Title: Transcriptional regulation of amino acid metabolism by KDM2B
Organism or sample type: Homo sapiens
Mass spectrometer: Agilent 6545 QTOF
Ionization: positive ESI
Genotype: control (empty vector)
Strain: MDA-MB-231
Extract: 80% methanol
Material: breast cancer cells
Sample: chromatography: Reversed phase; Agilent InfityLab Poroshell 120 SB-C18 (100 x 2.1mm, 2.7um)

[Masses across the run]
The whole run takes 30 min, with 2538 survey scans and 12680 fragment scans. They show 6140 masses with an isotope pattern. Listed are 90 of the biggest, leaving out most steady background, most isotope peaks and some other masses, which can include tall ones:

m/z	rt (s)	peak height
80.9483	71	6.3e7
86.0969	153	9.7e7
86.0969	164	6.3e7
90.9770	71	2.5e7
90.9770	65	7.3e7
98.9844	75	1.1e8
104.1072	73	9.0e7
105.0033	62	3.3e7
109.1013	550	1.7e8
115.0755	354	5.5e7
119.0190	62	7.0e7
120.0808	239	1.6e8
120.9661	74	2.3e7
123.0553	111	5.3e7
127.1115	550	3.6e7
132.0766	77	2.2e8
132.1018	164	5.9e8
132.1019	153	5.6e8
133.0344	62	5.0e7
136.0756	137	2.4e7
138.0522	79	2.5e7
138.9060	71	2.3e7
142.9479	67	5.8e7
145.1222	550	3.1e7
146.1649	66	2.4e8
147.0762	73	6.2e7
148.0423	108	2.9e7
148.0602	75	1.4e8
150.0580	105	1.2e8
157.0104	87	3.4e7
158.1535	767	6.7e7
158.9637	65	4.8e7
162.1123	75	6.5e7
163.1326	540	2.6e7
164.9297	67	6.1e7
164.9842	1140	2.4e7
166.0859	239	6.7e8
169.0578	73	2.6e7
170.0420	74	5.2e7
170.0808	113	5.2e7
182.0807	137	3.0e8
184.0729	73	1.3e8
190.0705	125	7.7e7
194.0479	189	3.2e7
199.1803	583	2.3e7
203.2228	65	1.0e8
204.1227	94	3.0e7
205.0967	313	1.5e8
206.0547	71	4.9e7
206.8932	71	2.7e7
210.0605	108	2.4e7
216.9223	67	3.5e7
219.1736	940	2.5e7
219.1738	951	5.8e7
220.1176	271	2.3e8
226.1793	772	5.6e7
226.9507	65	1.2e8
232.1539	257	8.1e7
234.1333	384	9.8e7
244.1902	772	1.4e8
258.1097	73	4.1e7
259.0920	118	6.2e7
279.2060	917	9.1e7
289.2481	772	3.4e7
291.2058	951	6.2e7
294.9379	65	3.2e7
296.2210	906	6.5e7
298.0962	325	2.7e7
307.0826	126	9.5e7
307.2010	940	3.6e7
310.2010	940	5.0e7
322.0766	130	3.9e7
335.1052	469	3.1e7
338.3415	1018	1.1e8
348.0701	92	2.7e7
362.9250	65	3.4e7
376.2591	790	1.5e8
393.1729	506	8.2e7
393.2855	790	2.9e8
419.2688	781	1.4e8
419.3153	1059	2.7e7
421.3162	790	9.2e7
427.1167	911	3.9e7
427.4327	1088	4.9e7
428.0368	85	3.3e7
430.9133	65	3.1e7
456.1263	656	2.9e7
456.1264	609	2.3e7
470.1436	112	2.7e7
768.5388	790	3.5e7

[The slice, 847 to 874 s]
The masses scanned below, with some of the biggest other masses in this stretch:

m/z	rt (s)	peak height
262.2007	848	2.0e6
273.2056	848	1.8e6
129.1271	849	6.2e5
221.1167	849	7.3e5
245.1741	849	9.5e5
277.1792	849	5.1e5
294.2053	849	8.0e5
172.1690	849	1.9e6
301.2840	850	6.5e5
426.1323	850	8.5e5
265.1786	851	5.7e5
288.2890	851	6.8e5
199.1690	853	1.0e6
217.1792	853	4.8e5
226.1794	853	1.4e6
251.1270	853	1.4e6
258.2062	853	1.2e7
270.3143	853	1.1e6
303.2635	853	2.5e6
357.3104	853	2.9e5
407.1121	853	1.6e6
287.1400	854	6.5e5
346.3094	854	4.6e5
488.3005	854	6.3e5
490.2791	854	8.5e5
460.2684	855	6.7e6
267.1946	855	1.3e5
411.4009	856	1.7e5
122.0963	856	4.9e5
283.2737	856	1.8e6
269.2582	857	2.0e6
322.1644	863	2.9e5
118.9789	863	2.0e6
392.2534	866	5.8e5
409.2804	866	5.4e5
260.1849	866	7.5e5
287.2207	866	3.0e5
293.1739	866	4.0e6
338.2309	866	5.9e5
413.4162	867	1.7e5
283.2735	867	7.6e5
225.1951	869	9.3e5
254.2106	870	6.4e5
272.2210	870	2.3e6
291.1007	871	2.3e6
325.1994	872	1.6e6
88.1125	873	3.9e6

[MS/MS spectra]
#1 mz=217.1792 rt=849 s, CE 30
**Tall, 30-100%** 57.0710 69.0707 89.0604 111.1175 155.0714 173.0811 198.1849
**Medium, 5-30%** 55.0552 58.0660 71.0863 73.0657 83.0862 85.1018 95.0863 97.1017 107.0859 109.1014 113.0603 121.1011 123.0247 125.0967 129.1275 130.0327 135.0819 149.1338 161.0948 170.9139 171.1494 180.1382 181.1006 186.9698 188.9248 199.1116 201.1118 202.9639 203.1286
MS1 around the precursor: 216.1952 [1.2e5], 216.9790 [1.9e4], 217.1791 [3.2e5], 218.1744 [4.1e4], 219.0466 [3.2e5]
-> Peaks explained: 111.1175 C8H15+, 69.0707 C5H9+. Likely formula C12H24O3 ([M+H]+, ion C12H25O3+).

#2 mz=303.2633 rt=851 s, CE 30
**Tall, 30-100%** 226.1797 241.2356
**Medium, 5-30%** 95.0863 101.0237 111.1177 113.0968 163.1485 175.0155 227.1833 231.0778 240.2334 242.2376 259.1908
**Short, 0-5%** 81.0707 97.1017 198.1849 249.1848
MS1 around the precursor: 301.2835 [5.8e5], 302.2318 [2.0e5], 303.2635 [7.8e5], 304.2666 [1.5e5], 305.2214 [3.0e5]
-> Fragments with one fitting formula: 113.0968 C7H13O+, 111.1177 C8H15+, 101.0237 C4H5O3+, 95.0863 C7H11+.

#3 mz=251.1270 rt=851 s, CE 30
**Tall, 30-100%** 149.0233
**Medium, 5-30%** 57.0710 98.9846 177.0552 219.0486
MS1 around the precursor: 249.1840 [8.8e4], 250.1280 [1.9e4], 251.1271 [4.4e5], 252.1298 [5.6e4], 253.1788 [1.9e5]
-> Likely formula C14H18O4 ([M+H]+, ion C14H19O4+). Class: Benzene and substituted derivatives.
Candidates for C14H18O4 [M+H]+, with the chance of each: 2-O-butyl 1-O-ethyl benzene-1,2-dicarboxylate, CCCCOC(=O)c1ccccc1C(=O)OCC, p=0.07 | 1-O-ethyl 2-O-(2-methylpropyl) benzene-1,2-dicarboxylate, CCOC(=O)c1ccccc1C(=O)OCC(C)C, p=0.04 | something else, p=0.89

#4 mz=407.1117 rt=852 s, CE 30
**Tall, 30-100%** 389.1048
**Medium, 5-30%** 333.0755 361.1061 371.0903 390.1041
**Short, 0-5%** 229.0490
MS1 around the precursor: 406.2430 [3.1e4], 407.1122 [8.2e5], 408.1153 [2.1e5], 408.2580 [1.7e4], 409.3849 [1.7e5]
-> Likely formula C23H18O7 ([M+H]+, ion C23H19O7+).

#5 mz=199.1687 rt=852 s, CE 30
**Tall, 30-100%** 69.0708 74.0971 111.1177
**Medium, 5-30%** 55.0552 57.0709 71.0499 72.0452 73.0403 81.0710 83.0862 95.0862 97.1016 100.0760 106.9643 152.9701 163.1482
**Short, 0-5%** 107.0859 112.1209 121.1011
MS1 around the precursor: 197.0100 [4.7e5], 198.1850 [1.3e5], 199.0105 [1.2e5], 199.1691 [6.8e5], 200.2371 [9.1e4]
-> Likely formula C12H22O2 ([M+H]+, ion C12H23O2+).

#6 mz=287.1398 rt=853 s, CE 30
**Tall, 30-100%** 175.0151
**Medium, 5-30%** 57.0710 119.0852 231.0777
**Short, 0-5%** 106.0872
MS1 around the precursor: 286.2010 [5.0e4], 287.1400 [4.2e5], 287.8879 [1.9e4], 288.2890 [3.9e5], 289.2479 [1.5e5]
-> Losses from the precursor: C4H8 to 231.0777. Ion formula probably C14H24O4P+. This ion alone may not settle the call.

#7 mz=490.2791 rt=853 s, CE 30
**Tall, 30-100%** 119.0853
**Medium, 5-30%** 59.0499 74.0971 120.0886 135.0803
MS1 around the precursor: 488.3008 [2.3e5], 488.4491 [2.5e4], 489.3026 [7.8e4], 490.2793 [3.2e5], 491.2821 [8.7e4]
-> Peaks explained: 135.0803 C9H11O+, 119.0853 C9H11+, 59.0499 C3H7O+. Ion formula probably C27H40NO7+.

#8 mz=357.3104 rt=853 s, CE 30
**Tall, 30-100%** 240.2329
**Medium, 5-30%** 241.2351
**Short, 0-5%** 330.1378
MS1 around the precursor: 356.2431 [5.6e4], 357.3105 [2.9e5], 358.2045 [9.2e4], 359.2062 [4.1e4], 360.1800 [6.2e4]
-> Ion formula C20H41N2O3+; adduct and structure open.

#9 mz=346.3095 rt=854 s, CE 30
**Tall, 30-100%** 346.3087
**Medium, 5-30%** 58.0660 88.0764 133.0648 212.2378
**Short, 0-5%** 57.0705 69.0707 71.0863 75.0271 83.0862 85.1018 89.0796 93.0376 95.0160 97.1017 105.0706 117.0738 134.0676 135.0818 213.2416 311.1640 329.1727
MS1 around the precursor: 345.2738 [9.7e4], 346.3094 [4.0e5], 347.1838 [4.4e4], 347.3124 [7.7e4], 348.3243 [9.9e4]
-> Fragments with one fitting formula: 133.0648 C9H9O+, 105.0706 C8H9+, 88.0764 C4H10NO+, 85.1018 C6H13+, 57.0705 C4H9+.

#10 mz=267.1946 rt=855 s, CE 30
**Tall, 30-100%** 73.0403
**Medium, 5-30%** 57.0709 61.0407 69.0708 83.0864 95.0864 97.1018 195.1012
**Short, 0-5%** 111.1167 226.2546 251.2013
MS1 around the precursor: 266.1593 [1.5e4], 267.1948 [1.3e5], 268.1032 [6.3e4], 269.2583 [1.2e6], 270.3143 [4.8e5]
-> Ion formula C16H27O3+; adduct and structure open. This scan alone may not settle the call. Much of the strong signal is not assigned to this ion.

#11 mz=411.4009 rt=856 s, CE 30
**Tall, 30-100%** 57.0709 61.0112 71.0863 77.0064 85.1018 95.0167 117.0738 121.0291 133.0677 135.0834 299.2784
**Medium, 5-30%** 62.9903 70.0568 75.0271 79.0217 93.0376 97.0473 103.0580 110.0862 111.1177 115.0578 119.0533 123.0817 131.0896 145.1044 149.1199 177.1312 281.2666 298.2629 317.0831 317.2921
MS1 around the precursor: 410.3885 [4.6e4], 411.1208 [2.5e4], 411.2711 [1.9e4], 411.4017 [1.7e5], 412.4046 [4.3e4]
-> Fragments with one fitting formula: 111.1177 C8H15+, 85.1018 C6H13+.

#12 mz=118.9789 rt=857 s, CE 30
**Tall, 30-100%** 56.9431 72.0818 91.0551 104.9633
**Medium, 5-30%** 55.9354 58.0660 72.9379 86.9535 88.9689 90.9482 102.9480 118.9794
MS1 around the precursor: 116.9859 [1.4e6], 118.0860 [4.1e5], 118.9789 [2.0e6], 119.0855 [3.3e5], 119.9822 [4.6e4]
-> Likely inorganic or metal-containing ion.

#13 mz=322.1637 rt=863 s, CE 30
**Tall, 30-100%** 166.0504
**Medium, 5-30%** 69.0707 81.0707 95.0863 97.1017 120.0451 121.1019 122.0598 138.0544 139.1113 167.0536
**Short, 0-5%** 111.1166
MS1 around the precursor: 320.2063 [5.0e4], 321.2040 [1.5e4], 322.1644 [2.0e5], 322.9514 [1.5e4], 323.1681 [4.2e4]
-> Ion formula C17H24NO5+; adduct and structure open.

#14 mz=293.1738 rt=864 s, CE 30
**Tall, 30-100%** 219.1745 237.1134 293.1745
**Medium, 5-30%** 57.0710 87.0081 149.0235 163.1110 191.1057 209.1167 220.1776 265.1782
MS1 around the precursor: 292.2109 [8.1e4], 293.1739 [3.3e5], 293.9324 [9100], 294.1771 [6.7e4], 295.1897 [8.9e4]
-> Fragment formulas: 237.1134 C13H17O4+, 219.1745 C15H23O+, 149.0235 C8H5O3+, 87.0081 C3H3O3+, 57.0710 C4H9+. Likely formula C17H24O4 ([M+H]+, ion C17H25O4+).
Candidates for C17H24O4 [M+H]+, with the chance of each: 3-(3,5-ditert-butyl-4-hydroxyphenyl)-2-oxopropanoic acid, CC(C)(C)c1cc(CC(=O)C(=O)O)cc(C(C)(C)C)c1O, p=0.48 | something else, p=0.52

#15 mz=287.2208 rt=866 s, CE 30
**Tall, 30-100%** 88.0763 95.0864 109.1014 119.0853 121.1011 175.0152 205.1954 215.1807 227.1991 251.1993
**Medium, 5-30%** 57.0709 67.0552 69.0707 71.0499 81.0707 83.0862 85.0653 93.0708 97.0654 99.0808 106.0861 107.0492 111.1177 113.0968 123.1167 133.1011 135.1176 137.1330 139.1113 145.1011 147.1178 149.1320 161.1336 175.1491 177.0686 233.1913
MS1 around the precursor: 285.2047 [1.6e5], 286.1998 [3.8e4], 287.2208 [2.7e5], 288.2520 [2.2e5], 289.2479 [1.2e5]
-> Losses from the precursor: 3 H2O to 233.1913. Assigned product ions: 215.1807 C16H23+, 119.0853 C9H11+, 109.1014 C8H13+, 95.0864 C7H11+. Likely formula C16H30O4 ([M+H]+, ion C16H31O4+).

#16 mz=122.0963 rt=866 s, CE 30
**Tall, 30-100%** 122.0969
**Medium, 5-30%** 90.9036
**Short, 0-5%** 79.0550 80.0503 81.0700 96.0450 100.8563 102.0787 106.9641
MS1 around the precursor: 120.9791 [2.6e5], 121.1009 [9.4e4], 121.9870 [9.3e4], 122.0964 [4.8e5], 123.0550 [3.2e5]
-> Losses from the precursor: C3H6 to 80.0503. Ion formula C8H12N+; adduct and structure open. This scan alone may not settle the call.

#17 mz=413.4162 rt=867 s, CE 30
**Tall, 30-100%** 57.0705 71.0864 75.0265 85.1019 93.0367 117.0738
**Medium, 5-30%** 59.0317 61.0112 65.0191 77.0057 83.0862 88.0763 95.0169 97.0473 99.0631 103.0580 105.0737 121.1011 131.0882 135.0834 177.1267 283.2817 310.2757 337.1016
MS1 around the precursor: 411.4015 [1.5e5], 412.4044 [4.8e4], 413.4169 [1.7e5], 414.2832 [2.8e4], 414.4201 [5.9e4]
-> Fragments with one fitting formula: 121.1011 C9H13+, 88.0763 C4H10NO+, 85.1019 C6H13+, 83.0862 C6H11+, 57.0705 C4H9+.

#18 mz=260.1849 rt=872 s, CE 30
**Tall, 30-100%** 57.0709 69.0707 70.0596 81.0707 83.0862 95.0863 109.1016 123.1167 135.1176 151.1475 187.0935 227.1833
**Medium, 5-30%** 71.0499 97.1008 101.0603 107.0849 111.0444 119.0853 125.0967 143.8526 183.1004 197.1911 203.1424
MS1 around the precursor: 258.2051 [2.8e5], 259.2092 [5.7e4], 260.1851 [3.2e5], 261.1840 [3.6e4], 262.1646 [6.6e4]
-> Likely formula C13H22O4 ([M+NH4]+, ion C13H26NO4+).

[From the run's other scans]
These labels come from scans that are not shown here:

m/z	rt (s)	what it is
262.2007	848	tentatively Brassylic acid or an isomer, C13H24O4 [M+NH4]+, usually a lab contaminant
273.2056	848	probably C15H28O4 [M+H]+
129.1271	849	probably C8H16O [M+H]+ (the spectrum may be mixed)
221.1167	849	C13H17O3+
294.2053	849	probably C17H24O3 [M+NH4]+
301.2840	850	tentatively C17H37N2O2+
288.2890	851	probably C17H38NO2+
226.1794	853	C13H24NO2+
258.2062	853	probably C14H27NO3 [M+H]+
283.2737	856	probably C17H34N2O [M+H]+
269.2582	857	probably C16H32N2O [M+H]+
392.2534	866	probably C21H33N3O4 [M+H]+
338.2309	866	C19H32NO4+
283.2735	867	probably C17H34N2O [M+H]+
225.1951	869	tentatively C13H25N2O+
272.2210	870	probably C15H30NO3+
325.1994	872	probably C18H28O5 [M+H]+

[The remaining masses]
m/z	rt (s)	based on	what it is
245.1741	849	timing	probably [M+H]+ of the molecule that gives 262.2007 (tentatively Brassylic acid or an isomer), usually a lab contaminant
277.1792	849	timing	probably [M+H]+ of the molecule that gives 294.2053 (C17H24O3)
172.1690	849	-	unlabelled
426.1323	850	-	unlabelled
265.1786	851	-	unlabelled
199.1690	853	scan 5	probably C12H22O2 [M+H]+
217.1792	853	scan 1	probably C12H24O3 [M+H]+
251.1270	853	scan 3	probably C14H18O4 [M+H]+
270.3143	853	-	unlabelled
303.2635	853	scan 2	unlabelled
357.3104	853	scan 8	C20H41N2O3+
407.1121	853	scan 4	probably C23H18O7 [M+H]+
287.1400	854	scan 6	tentatively C14H24O4P+
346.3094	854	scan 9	unlabelled
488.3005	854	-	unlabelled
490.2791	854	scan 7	tentatively C27H40NO7+
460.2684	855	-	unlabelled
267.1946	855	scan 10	probably C16H27O3+ (the spectrum may be mixed)
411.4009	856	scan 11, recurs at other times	unlabelled (perhaps background, or a peak's tail)
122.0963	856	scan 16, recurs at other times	probably C8H12N+ (perhaps background, or a peak's tail)
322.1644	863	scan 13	C17H24NO5+
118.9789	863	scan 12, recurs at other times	probably an inorganic or metal-containing ion (perhaps background, or a peak's tail)
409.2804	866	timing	probably [M+NH4]+ of the molecule that gives 392.2534 (C21H33N3O4)
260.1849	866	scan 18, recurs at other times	probably C13H22O4 [M+NH4]+ (perhaps background, or a peak's tail)
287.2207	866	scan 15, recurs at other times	probably C16H30O4 [M+H]+ (perhaps background, or a peak's tail)
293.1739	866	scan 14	probably C17H24O4 [M+H]+
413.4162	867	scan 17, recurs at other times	unlabelled (perhaps background, or a peak's tail)
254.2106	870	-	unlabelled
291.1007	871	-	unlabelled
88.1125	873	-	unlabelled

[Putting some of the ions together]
- At 848 s, 2 masses probably come from one molecule, tentatively Brassylic acid or an isomer (C13H24O4), usually a lab contaminant: 262.2007 [M+NH4]+ and 245.1741 [M+H]+.
- At 849 s, 2 masses probably come from one molecule, C17H24O3: 294.2053 [M+NH4]+ and 277.1792 [M+H]+.
- At 866 s, 2 masses probably come from one molecule, C21H33N3O4: 392.2534 [M+H]+ and 409.2804 [M+NH4]+.